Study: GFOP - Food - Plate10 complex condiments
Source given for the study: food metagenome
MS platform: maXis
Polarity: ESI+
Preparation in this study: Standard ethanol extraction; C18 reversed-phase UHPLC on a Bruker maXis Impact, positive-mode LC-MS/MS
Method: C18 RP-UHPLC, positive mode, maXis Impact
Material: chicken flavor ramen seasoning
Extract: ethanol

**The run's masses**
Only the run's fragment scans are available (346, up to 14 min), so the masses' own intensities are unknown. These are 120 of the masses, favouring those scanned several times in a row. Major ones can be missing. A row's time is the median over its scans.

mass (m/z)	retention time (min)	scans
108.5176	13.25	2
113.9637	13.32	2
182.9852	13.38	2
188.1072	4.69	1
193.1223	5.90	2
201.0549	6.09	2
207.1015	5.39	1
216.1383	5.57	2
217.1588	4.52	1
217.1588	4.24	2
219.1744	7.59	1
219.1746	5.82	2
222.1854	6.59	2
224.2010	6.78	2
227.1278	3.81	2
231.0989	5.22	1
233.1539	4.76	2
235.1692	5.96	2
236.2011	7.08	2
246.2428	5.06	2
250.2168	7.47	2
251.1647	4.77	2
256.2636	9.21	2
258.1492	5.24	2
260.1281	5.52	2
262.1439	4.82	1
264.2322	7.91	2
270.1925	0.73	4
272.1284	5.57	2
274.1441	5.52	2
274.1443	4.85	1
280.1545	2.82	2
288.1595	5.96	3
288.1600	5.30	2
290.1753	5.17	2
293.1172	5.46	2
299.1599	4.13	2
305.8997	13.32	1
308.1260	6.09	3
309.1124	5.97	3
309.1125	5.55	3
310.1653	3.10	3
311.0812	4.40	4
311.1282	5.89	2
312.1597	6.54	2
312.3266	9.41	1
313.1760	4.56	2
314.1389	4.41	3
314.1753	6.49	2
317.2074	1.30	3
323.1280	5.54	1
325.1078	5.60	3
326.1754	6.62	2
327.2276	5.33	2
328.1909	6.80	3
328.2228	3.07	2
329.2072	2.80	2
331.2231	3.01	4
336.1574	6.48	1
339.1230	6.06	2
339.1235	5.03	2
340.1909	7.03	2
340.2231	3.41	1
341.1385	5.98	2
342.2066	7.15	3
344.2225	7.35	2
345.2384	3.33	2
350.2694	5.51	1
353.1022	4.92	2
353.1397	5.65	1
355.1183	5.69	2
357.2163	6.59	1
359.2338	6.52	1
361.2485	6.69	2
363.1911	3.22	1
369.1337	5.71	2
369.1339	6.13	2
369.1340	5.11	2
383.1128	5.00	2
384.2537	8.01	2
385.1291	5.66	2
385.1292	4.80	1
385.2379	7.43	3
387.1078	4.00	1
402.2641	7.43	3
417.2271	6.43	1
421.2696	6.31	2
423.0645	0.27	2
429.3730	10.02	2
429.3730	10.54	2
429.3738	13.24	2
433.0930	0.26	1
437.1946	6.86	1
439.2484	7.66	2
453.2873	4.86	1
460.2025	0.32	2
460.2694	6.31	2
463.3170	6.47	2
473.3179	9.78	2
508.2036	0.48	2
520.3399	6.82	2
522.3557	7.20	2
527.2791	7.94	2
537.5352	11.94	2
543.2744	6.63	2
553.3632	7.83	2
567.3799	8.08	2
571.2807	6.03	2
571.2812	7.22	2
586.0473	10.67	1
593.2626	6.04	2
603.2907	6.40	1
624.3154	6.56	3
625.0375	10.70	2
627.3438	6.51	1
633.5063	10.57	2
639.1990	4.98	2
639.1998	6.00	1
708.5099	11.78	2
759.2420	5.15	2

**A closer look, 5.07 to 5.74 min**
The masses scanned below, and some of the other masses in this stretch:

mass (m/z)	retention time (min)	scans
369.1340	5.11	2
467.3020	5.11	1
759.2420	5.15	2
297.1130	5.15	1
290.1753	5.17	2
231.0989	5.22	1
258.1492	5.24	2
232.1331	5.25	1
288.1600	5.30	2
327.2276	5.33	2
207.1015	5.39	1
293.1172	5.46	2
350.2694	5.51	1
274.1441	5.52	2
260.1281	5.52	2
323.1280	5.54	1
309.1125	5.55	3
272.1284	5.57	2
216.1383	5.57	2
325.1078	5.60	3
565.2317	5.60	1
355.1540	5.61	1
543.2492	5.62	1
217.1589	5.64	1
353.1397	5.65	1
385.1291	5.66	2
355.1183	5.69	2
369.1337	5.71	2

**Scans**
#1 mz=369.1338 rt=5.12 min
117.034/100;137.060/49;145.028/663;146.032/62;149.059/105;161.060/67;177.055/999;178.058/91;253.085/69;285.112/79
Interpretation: [M+H]+ of curcumin (C21H20O6); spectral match. c1c(C=CC(=O)CC(=O)C=Cc2ccc(O)c(OC)c2)ccc(O)c1OC No standard was run, so an isomer is possible. Belongs to Phenylpropanoids and polyketides > Diarylheptanoids.
Annotated peaks:
- 285.112 C17H17O4+ loss of C4H4O2
- 253.085 C16H13O3+ loss of C5H8O3
- 177.055 C10H9O3+ feruloyl acylium
- 161.060 C10H9O2+
- 149.059 C9H9O2+ (*C=Cc1ccc(O)c(OC)c1)
- 145.028 C9H5O2+
- 137.060 C8H9O2+
- 117.034 C8H5O+

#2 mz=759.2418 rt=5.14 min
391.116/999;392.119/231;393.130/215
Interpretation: Appears at about the same time as scan 1, and together they fit one molecule, C21H20O6, as [M+H]+ there and [2M+Na]+ here. So this ion is probably C42H40NaO12+.
Annotated peaks:
- 393.130 C21H22NaO6+
- 391.116 C21H20NaO6+

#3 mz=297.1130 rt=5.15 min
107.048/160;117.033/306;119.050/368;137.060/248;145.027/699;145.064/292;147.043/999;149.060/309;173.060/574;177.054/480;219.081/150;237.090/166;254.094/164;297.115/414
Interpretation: [M+H]+ of C18H16O4, probably COc1cc(C=CC(=O)C=Cc2ccc(O)cc2)ccc1O. (p = 0.72).
Annotated peaks:
- 297.115 precursor
- 254.094 C16H14O3+•
- 237.090 C16H13O2+ loss of C2H4O2
- 219.081 C16H11O+ loss of C2H6O3
- 177.054 C10H9O3+ feruloyl acylium
- 173.060 C11H9O2+ (*C=CC(=O)C=Cc1ccc(O)cc1)
- 149.060 C9H9O2+ loss of C9H8O2
- 147.043 C9H7O2+ coumaroyl acylium
- 145.064 C10H9O+ loss of C8H8O3
- 145.027 C9H5O2+ loss of C9H12O2
- 137.060 C8H9O2+ loss of C10H8O2
- 119.050 C8H7O+ (*C=Cc1ccc(O)cc1)
- 117.033 C8H5O+ loss of C10H12O3
Candidates for C18H16O4 [M+H]+, with the chance of each:
- COc1cc(C=CC(=O)C=Cc2ccc(O)cc2)ccc1O (72%)
- something else (28%)

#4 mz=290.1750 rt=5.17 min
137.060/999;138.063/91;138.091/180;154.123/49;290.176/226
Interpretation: Ion formula C17H24NO3+; adduct and structure open. (p = 0.99). Likely class: Phenols.
Annotated peaks:
- 290.176 precursor
- 154.123 C9H16NO+ loss of C8H8O2
- 138.091 C8H12NO+ loss of C9H12O2
- 137.060 C8H9O2+ loss of C9H15NO

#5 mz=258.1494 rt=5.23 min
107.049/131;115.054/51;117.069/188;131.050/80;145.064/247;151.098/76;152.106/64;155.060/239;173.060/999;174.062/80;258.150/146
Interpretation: Ion formula C16H20NO2+; adduct and structure open. (p = 1.00).
Annotated peaks:
- 258.150 precursor
- 173.060 C11H9O2+ loss of C5H11N
- 152.106 C9H14NO+ loss of C7H6O
- 145.064 C10H9O+ loss of C6H11NO
- 131.050 C9H7O+ loss of C7H13NO
- 117.069 C9H9+ loss of C7H11NO2
- 115.054 C9H7+ loss of C7H13NO2
- 107.049 C7H7O+ loss of C9H13NO

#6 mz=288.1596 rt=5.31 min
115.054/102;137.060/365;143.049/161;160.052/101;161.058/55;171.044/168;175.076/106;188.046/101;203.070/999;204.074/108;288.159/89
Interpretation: Ion formula C17H22NO3+; adduct and structure open. (p = 1.00). Likely class: Phenols.
Annotated peaks:
- 288.159 precursor
- 203.070 C12H11O3+ loss of C5H11N
- 188.046 C11H8O3+•
- 175.076 C11H11O2+ loss of C6H11NO
- 171.044 C11H7O2+ loss of C6H15NO
- 160.052 C10H8O2+•
- 143.049 C10H7O+ loss of C7H15NO2
- 137.060 C8H9O2+ loss of C9H13NO
- 115.054 C9H7+ loss of C8H15NO3

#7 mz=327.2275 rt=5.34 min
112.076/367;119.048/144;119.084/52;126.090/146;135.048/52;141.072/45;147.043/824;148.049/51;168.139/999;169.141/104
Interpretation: Low-mass fragments fit 168.139 C10H18NO+, 112.076 C6H10NO+.

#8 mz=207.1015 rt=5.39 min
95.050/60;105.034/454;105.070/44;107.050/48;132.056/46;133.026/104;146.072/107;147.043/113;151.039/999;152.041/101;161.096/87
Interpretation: Likely formula C12H14O3 ([M+H]+, ion C12H15O3+). (p = 0.98).
Annotated peaks:
- 161.096 C11H13O+ loss of CH2O2
- 151.039 C8H7O3+ loss of C4H8
- 147.043 C9H7O2+ loss of C3H8O
- 146.072 C10H10O+•
- 107.050 C7H7O+ loss of C5H8O2
- 105.070 C8H9+ loss of C4H6O3
- 105.034 C7H5O+ loss of C5H10O2
- 95.050 C6H7O+ loss of C6H8O2
Candidates for C12H14O3 [M+H]+, with the chance of each:
- 4-hydroxy-3-(3-methylbut-2-enyl)benzoic acid, CC(C)=CCc1cc(C(=O)O)ccc1O (35%)
- something else (65%)

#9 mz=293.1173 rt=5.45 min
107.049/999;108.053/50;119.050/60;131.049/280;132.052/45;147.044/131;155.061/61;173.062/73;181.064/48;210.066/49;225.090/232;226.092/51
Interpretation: Likely formula C19H16O3 ([M+H]+, ion C19H17O3+). (p = 0.91).
Annotated peaks:
- 225.090 C15H13O2+ loss of C4H4O
- 147.044 C9H7O2+ loss of C10H10O
- 131.049 C9H7O+ loss of C10H10O2
- 107.049 C7H7O+ loss of C12H10O2

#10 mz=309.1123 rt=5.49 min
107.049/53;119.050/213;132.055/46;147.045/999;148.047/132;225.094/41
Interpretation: Ion formula C19H17O4+; adduct and structure open. A better scan would help confirm this.

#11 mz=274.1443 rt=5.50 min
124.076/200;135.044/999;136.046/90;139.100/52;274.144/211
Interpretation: [M+H]+ of C16H19NO3, probably Piperamide-C5:1, O=C(C=CCCc1ccc2c(c1)OCO2)N1CCCC1. (p = 0.71). Likely class: Benzodioxoles.
Annotated peaks:
- 274.144 precursor
- 135.044 C8H7O2+ methylenedioxybenzyl or methoxybenzoyl
- 124.076 C7H10NO+ (*C=CC(=O)N1CCCC1)
Candidates for C16H19NO3 [M+H]+, with the chance of each:
- Piperamide-C5:1, O=C(C=CCCc1ccc2c(c1)OCO2)N1CCCC1 (71%)
- something else (29%)

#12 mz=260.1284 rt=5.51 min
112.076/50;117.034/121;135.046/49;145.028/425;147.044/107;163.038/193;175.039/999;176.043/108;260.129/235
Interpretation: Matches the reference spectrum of Ilepcimide. Formula C15H17NO3, ion [M+H]+, structure O=C(C=Cc1ccc2c(c1)OCO2)N1CCCCC1. Regioisomers cannot be ruled out by MS2. Compound class: Phenylpropanoids and polyketides / Cinnamic acids and derivatives.
Annotated peaks:
- 260.129 precursor
- 175.039 C10H7O3+ (*C(=O)C=Cc1ccc2c(c1)OCO2)
- 163.038 C9H7O3+ caffeoyl acylium
- 147.044 C9H7O2+ coumaroyl acylium
- 145.028 C9H5O2+ loss of C6H13NO
- 117.034 C8H5O+ loss of C7H13NO2
- 112.076 C6H10NO+ (*C(=O)N1CCCCC1)

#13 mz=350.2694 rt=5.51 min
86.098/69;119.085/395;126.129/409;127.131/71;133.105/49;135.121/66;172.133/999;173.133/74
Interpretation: Low-mass fragments fit 173.133 C13H17+, 172.133 C9H18NO2+.

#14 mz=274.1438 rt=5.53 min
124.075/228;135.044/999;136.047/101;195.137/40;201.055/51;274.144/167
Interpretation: [M+H]+ of C16H19NO3, probably Piperamide-C5:1, O=C(C=CCCc1ccc2c(c1)OCO2)N1CCCC1. (p = 0.70). Likely class: Benzodioxoles.
Annotated peaks:
- 274.144 precursor
- 201.055 C12H9O3+ loss of C4H11N
- 135.044 C8H7O2+ methylenedioxybenzyl or methoxybenzoyl
- 124.075 C7H10NO+ (*C=CC(=O)N1CCCC1)
Candidates for C16H19NO3 [M+H]+, with the chance of each:
- Piperamide-C5:1, O=C(C=CCCc1ccc2c(c1)OCO2)N1CCCC1 (70%)
- something else (30%)

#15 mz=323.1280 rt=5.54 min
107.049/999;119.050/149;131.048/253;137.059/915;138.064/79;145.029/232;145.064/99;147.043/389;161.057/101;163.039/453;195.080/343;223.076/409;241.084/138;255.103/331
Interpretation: Likely formula C20H18O4 ([M+H]+, ion C20H19O4+). (p = 0.84).
Annotated peaks:
- 223.076 C15H11O2+ loss of C5H8O2
- 195.080 C14H11O+ loss of C6H8O3
- 163.039 C9H7O3+ loss of C11H12O
- 145.029 C9H5O2+ loss of C11H14O2
- 137.059 C8H9O2+ loss of C12H10O2
- 131.048 C9H7O+ loss of C11H12O3
- 119.050 C8H7O+
- 107.049 C7H7O+

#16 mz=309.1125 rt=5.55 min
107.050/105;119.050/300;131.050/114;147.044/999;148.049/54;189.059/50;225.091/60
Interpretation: [M+H]+ of Bisdemethoxycurcumin (C19H16O4); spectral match. O=C(C=Cc1ccc(O)cc1)CC(=O)C=Cc1ccc(O)cc1. Belongs to Diarylheptanoids.
Annotated peaks:
- 225.091 C15H13O2+ loss of C4H4O2
- 147.044 C9H7O2+ coumaroyl acylium
- 119.050 C8H7O+ (*C=Cc1ccc(O)cc1)
- 107.050 C7H7O+

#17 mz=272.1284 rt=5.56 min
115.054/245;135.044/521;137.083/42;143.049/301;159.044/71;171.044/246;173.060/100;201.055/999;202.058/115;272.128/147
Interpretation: Putatively Piperyline (C16H17NO3, [M+H]+): O=C(C=CC=Cc1ccc2c(c1)OCO2)N1CCCC1. (Benzodioxoles).
Annotated peaks:
- 272.128 precursor
- 201.055 C12H9O3+ (*C(=O)C=CC=Cc1ccc2c(c1)OCO2)
- 173.060 C11H9O2+ (*C=CC=Cc1ccc2c(c1)OCO2)
- 171.044 C11H7O2+ loss of C5H11NO
- 159.044 C10H7O2+ loss of C6H11NO
- 143.049 C10H7O+ loss of C6H11NO2
- 135.044 C8H7O2+ loss of C8H11NO
- 115.054 C9H7+ loss of C7H11NO3

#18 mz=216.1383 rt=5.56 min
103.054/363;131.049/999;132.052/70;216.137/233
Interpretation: Ion formula C14H18NO+; adduct and structure open. (p = 1.00). Likely class: Cinnamic acids and derivatives.
Annotated peaks:
- 216.137 precursor
- 131.049 C9H7O+ loss of C5H11N
- 103.054 C8H7+ loss of C6H11NO

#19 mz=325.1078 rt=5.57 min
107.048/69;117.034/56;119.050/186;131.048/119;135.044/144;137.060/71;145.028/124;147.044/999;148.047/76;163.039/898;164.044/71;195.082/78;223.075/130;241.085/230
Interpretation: Tentatively O=C(C=Cc1ccc(O)cc1)CC(=O)C=Cc1ccc(O)c(O)c1 (C19H16O5, [M+H]+). (p = 0.52). Likely class: Diarylheptanoids.
Annotated peaks:
- 241.085 C15H13O3+ loss of C4H4O2
- 223.075 C15H11O2+ loss of C4H6O3
- 163.039 C9H7O3+ loss of C10H10O2
- 147.044 C9H7O2+ loss of C10H10O3
- 145.028 C9H5O2+ loss of C10H12O3
- 137.060 C8H9O2+ loss of C11H8O3
- 135.044 C8H7O2+ loss of C11H10O3
- 119.050 C8H7O+
- 117.034 C8H5O+
- 107.048 C7H7O+
Candidates for C19H16O5 [M+H]+, with the chance of each:
- O=C(C=Cc1ccc(O)cc1)CC(=O)C=Cc1ccc(O)c(O)c1 (52%)
- O=C(C=Cc1ccccc1O)C=C(O)C=Cc1ccc(O)c(O)c1 (6%)
- O=C(C=Cc1ccc(O)cc1)CC(=O)C=Cc1c(O)cccc1O (4%)
- something else (38%)

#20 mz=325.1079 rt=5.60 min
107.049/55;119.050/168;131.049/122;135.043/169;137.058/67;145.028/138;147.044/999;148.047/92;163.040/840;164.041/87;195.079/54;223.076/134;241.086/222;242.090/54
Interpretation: Tentatively O=C(C=Cc1ccc(O)cc1)CC(=O)C=Cc1ccc(O)c(O)c1 (C19H16O5, [M+H]+). (p = 0.52). Likely class: Diarylheptanoids.
Annotated peaks:
- 241.086 C15H13O3+ loss of C4H4O2
- 223.076 C15H11O2+ loss of C4H6O3
- 163.040 C9H7O3+ loss of C10H10O2
- 147.044 C9H7O2+ loss of C10H10O3
- 145.028 C9H5O2+ loss of C10H12O3
- 131.049 C9H7O+ loss of C10H10O4
- 107.049 C7H7O+
Candidates for C19H16O5 [M+H]+, with the chance of each:
- O=C(C=Cc1ccc(O)cc1)CC(=O)C=Cc1ccc(O)c(O)c1 (52%)
- O=C(C=Cc1ccccc1O)C=C(O)C=Cc1ccc(O)c(O)c1 (6%)
- O=C(C=Cc1ccc(O)cc1)CC(=O)C=Cc1c(O)cccc1O (4%)
- something else (38%)

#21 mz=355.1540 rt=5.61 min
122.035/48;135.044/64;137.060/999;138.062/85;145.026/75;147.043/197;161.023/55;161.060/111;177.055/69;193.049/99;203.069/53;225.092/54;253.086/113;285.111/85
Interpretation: Ion formula C21H23O5+; adduct and structure open. (p = 0.98).
Annotated peaks:
- 285.111 C17H17O4+ loss of C4H6O
- 253.086 C16H13O3+ loss of C5H10O2
- 225.092 C15H13O2+ loss of C6H10O3
- 193.049 C10H9O4+ loss of C11H14O
- 177.055 C10H9O3+ loss of C11H14O2
- 161.060 C10H9O2+ loss of C11H14O3
- 161.023 C9H5O3+ loss of C12H18O2
- 147.043 C9H7O2+
- 137.060 C8H9O2+
- 135.044 C8H7O2+
Candidates for C21H22O5 [M+H]+, with the chance of each:
- 1,7-bis(4-hydroxy-3-methoxyphenyl)hepta-4,6-dien-3-one, COc1cc(C=CC=CC(=O)CCc2ccc(O)c(OC)c2)ccc1O (22%)
- something else (78%)

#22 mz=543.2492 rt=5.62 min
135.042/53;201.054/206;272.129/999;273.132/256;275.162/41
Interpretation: Appears at about the same time as scan 17, and together they fit one molecule, C16H17NO3, as [M+H]+ there and [2M+H]+ here. So this ion is probably C32H35N2O6+.
Annotated peaks:
- 272.129 C16H18NO3+
- 201.054 C12H9O3+

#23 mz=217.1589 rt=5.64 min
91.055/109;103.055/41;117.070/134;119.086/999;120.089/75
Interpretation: Ion formula C15H21O+; adduct and structure open. (p = 1.00). Likely class: Prenol lipids.
Annotated peaks:
- 119.086 C9H11+ loss of C6H10O
- 117.070 C9H9+ loss of C6H12O
- 103.055 C8H7+ loss of C7H14O
- 91.055 C7H7+ loss of C8H14O

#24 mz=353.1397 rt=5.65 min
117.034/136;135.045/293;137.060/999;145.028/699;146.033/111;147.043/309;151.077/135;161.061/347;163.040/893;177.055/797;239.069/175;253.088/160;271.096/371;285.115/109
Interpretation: Low-mass fragments fit 137.060 C8H9O2+.

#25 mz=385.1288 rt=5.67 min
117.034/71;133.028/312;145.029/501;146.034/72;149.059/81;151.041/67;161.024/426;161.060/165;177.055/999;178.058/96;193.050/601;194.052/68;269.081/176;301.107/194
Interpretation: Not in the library, but it fragments like curcumin (COc1cc(C=CC(=O)CC(=O)C=Cc2ccc(O)c(OC)c2)ccc1O) offset by +15.9949 = +O. 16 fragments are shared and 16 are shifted. That gives C21H20O7 ([M+H]+). The scaffold is a hypothesis.
Annotated peaks:
- 301.107 C17H17O5+ loss of C4H4O2
- 269.081 C16H13O4+ loss of C5H8O3
- 193.050 C10H9O4+ loss of C11H12O3
- 177.055 C10H9O3+
- 161.060 C10H9O2+
- 161.024 C9H5O3+
- 149.059 C9H9O2+
- 145.029 C9H5O2+
- 133.028 C8H5O2+
- 117.034 C8H5O+

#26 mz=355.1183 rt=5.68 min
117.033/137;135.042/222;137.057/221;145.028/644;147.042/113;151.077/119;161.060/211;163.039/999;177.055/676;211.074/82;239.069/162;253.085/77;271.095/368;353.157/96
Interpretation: Likely formula C20H18O6 ([M+H]+, ion C20H19O6+). (p = 0.99).
Annotated peaks:
- 271.095 C16H15O4+ loss of C4H4O2
- 253.085 C16H13O3+ loss of C4H6O3
- 239.069 C15H11O3+ loss of C5H8O3
- 177.055 C10H9O3+ loss of C10H10O3
- 163.039 C9H7O3+ loss of C11H12O3
- 161.060 C10H9O2+ loss of C10H10O4
- 145.028 C9H5O2+
- 117.033 C8H5O+
Candidates for C20H18O6 [M+H]+, with the chance of each:
- COc1cc(C=CC(=O)CC(=O)C=Cc2ccc(O)c(O)c2)ccc1O (43%)
- Cc1cc(O)c(O)cc1C=CC(=O)CC(=O)C=Cc1ccc(O)c(O)c1 (6%)
- something else (51%)

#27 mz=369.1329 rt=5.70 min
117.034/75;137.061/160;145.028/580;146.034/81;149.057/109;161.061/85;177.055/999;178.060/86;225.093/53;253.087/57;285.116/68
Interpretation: Putatively curcumin (C21H20O6, [M+H]+): COc1cc(C=CC(=O)CC(=O)C=Cc2ccc(O)c(OC)c2)ccc1O Ambiguous: COc1cc(C=CC(=O)C=C(O)C=Cc2ccc(O)c(OC)c2)ccc1O fits too. Belongs to Phenylpropanoids and polyketides / Diarylheptanoids.
Annotated peaks:
- 177.055 C10H9O3+ loss of C11H12O3
- 145.028 C9H5O2+
- 117.034 C8H5O+

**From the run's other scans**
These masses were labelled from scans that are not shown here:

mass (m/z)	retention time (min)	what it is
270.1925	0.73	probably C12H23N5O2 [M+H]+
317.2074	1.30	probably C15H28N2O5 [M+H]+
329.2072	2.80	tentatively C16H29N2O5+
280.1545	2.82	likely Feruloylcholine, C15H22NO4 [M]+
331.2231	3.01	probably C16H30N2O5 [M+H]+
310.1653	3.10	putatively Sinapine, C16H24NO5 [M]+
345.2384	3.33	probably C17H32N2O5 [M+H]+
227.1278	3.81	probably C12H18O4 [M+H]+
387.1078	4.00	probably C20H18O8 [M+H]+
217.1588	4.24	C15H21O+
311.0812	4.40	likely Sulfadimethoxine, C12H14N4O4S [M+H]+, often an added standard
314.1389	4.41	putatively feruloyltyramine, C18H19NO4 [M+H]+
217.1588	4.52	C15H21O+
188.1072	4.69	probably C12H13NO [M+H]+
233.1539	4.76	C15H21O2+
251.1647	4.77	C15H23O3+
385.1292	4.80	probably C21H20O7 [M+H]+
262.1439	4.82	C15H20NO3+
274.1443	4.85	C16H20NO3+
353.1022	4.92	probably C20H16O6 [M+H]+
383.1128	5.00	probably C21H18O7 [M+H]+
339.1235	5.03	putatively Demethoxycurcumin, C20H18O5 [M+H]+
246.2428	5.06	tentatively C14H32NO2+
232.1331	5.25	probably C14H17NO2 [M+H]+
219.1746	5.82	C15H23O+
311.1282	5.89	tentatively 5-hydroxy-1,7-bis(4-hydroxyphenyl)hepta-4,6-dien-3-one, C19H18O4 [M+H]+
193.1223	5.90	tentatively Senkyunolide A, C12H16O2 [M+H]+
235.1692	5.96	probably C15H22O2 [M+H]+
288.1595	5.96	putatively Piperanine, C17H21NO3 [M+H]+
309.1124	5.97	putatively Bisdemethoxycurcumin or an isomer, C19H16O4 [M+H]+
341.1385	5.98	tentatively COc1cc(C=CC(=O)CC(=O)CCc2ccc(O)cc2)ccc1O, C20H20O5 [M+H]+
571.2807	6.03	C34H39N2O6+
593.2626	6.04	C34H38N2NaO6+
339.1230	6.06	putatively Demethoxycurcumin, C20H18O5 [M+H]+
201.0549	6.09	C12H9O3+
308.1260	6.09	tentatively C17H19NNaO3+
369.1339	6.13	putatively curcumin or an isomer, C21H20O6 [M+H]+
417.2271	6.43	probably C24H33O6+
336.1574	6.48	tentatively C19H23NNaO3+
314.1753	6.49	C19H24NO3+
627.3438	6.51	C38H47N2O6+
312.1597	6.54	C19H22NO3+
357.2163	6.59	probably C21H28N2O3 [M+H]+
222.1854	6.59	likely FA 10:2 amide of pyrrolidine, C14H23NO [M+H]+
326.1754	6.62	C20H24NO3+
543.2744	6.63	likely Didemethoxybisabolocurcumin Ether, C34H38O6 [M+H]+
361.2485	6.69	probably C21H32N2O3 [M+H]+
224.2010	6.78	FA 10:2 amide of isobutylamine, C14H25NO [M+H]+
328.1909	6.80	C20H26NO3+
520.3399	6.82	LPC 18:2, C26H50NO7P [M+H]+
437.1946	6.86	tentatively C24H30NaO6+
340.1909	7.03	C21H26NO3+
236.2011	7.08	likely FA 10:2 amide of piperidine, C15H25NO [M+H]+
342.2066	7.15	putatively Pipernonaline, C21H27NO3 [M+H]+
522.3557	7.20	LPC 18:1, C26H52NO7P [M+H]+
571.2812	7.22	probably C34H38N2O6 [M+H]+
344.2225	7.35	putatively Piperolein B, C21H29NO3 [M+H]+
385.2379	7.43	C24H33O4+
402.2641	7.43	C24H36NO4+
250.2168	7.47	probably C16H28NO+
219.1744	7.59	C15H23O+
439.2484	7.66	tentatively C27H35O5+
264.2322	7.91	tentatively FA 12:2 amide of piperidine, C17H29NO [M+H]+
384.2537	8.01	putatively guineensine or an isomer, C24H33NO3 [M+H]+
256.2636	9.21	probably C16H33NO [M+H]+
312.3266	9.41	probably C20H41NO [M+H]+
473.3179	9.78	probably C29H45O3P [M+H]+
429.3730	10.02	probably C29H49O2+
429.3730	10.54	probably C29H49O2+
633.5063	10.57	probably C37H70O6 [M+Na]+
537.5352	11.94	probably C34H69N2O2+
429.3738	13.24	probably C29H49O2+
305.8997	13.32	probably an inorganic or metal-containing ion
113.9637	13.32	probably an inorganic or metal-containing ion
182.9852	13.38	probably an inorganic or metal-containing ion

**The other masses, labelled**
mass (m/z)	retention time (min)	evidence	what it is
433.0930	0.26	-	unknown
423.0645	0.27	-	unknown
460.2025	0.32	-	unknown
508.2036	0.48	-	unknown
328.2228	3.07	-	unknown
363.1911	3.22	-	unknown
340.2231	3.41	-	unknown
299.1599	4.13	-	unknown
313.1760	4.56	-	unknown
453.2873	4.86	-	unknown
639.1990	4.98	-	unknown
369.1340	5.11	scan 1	putatively curcumin, C21H20O6 [M+H]+
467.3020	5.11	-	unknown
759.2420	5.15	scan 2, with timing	probably [2M+Na]+ of the molecule that gives 369.1340 (putatively curcumin)
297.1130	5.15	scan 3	likely COc1cc(C=CC(=O)C=Cc2ccc(O)cc2)ccc1O, C18H16O4 [M+H]+
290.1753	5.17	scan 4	C17H24NO3+
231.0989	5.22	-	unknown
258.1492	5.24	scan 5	C16H20NO2+
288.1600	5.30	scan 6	C17H22NO3+
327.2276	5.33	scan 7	unknown
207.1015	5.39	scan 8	probably C12H14O3 [M+H]+
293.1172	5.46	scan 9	probably C19H16O3 [M+H]+
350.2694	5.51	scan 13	unknown
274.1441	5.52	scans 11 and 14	likely Piperamide-C5:1, C16H19NO3 [M+H]+
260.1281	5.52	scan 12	putatively Ilepcimide, C15H17NO3 [M+H]+
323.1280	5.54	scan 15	probably C20H18O4 [M+H]+
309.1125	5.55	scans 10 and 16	putatively Bisdemethoxycurcumin, C19H16O4 [M+H]+
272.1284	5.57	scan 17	putatively Piperyline, C16H17NO3 [M+H]+
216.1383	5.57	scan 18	C14H18NO+
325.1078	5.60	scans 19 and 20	tentatively O=C(C=Cc1ccc(O)cc1)CC(=O)C=Cc1ccc(O)c(O)c1, C19H16O5 [M+H]+
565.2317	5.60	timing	probably [2M+Na]+ of the molecule that gives 272.1284 (putatively Piperyline)
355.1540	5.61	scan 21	C21H23O5+
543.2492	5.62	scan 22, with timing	probably [2M+H]+ of the molecule that gives 272.1284 (putatively Piperyline)
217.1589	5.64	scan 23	C15H21O+
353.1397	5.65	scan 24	unknown
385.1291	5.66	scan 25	probably C21H20O7 [M+H]+
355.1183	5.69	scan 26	probably C20H18O6 [M+H]+
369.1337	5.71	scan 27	putatively curcumin or an isomer, C21H20O6 [M+H]+
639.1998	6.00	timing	probably [2M+Na]+ of the molecule that gives 309.1124 (putatively Bisdemethoxycurcumin or an isomer)
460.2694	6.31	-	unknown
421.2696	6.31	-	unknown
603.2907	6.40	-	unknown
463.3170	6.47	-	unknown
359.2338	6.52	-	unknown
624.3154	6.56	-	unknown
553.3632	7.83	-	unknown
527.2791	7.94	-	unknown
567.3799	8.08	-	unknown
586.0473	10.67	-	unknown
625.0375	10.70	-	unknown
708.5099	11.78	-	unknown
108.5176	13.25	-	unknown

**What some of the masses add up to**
- At 5.11 min, 2 masses probably come from one molecule, putatively curcumin (C21H20O6): 369.1340 [M+H]+ and 759.2420 [2M+Na]+.
- At 5.57 min, 3 masses probably come from one molecule, putatively Piperyline (C16H17NO3): 272.1284 [M+H]+, 543.2492 [2M+H]+ and 565.2317 [2M+Na]+.
- At 5.97 min, 2 masses probably come from one molecule, putatively Bisdemethoxycurcumin or an isomer (C19H16O4): 309.1124 [M+H]+ and 639.1998 [2M+Na]+.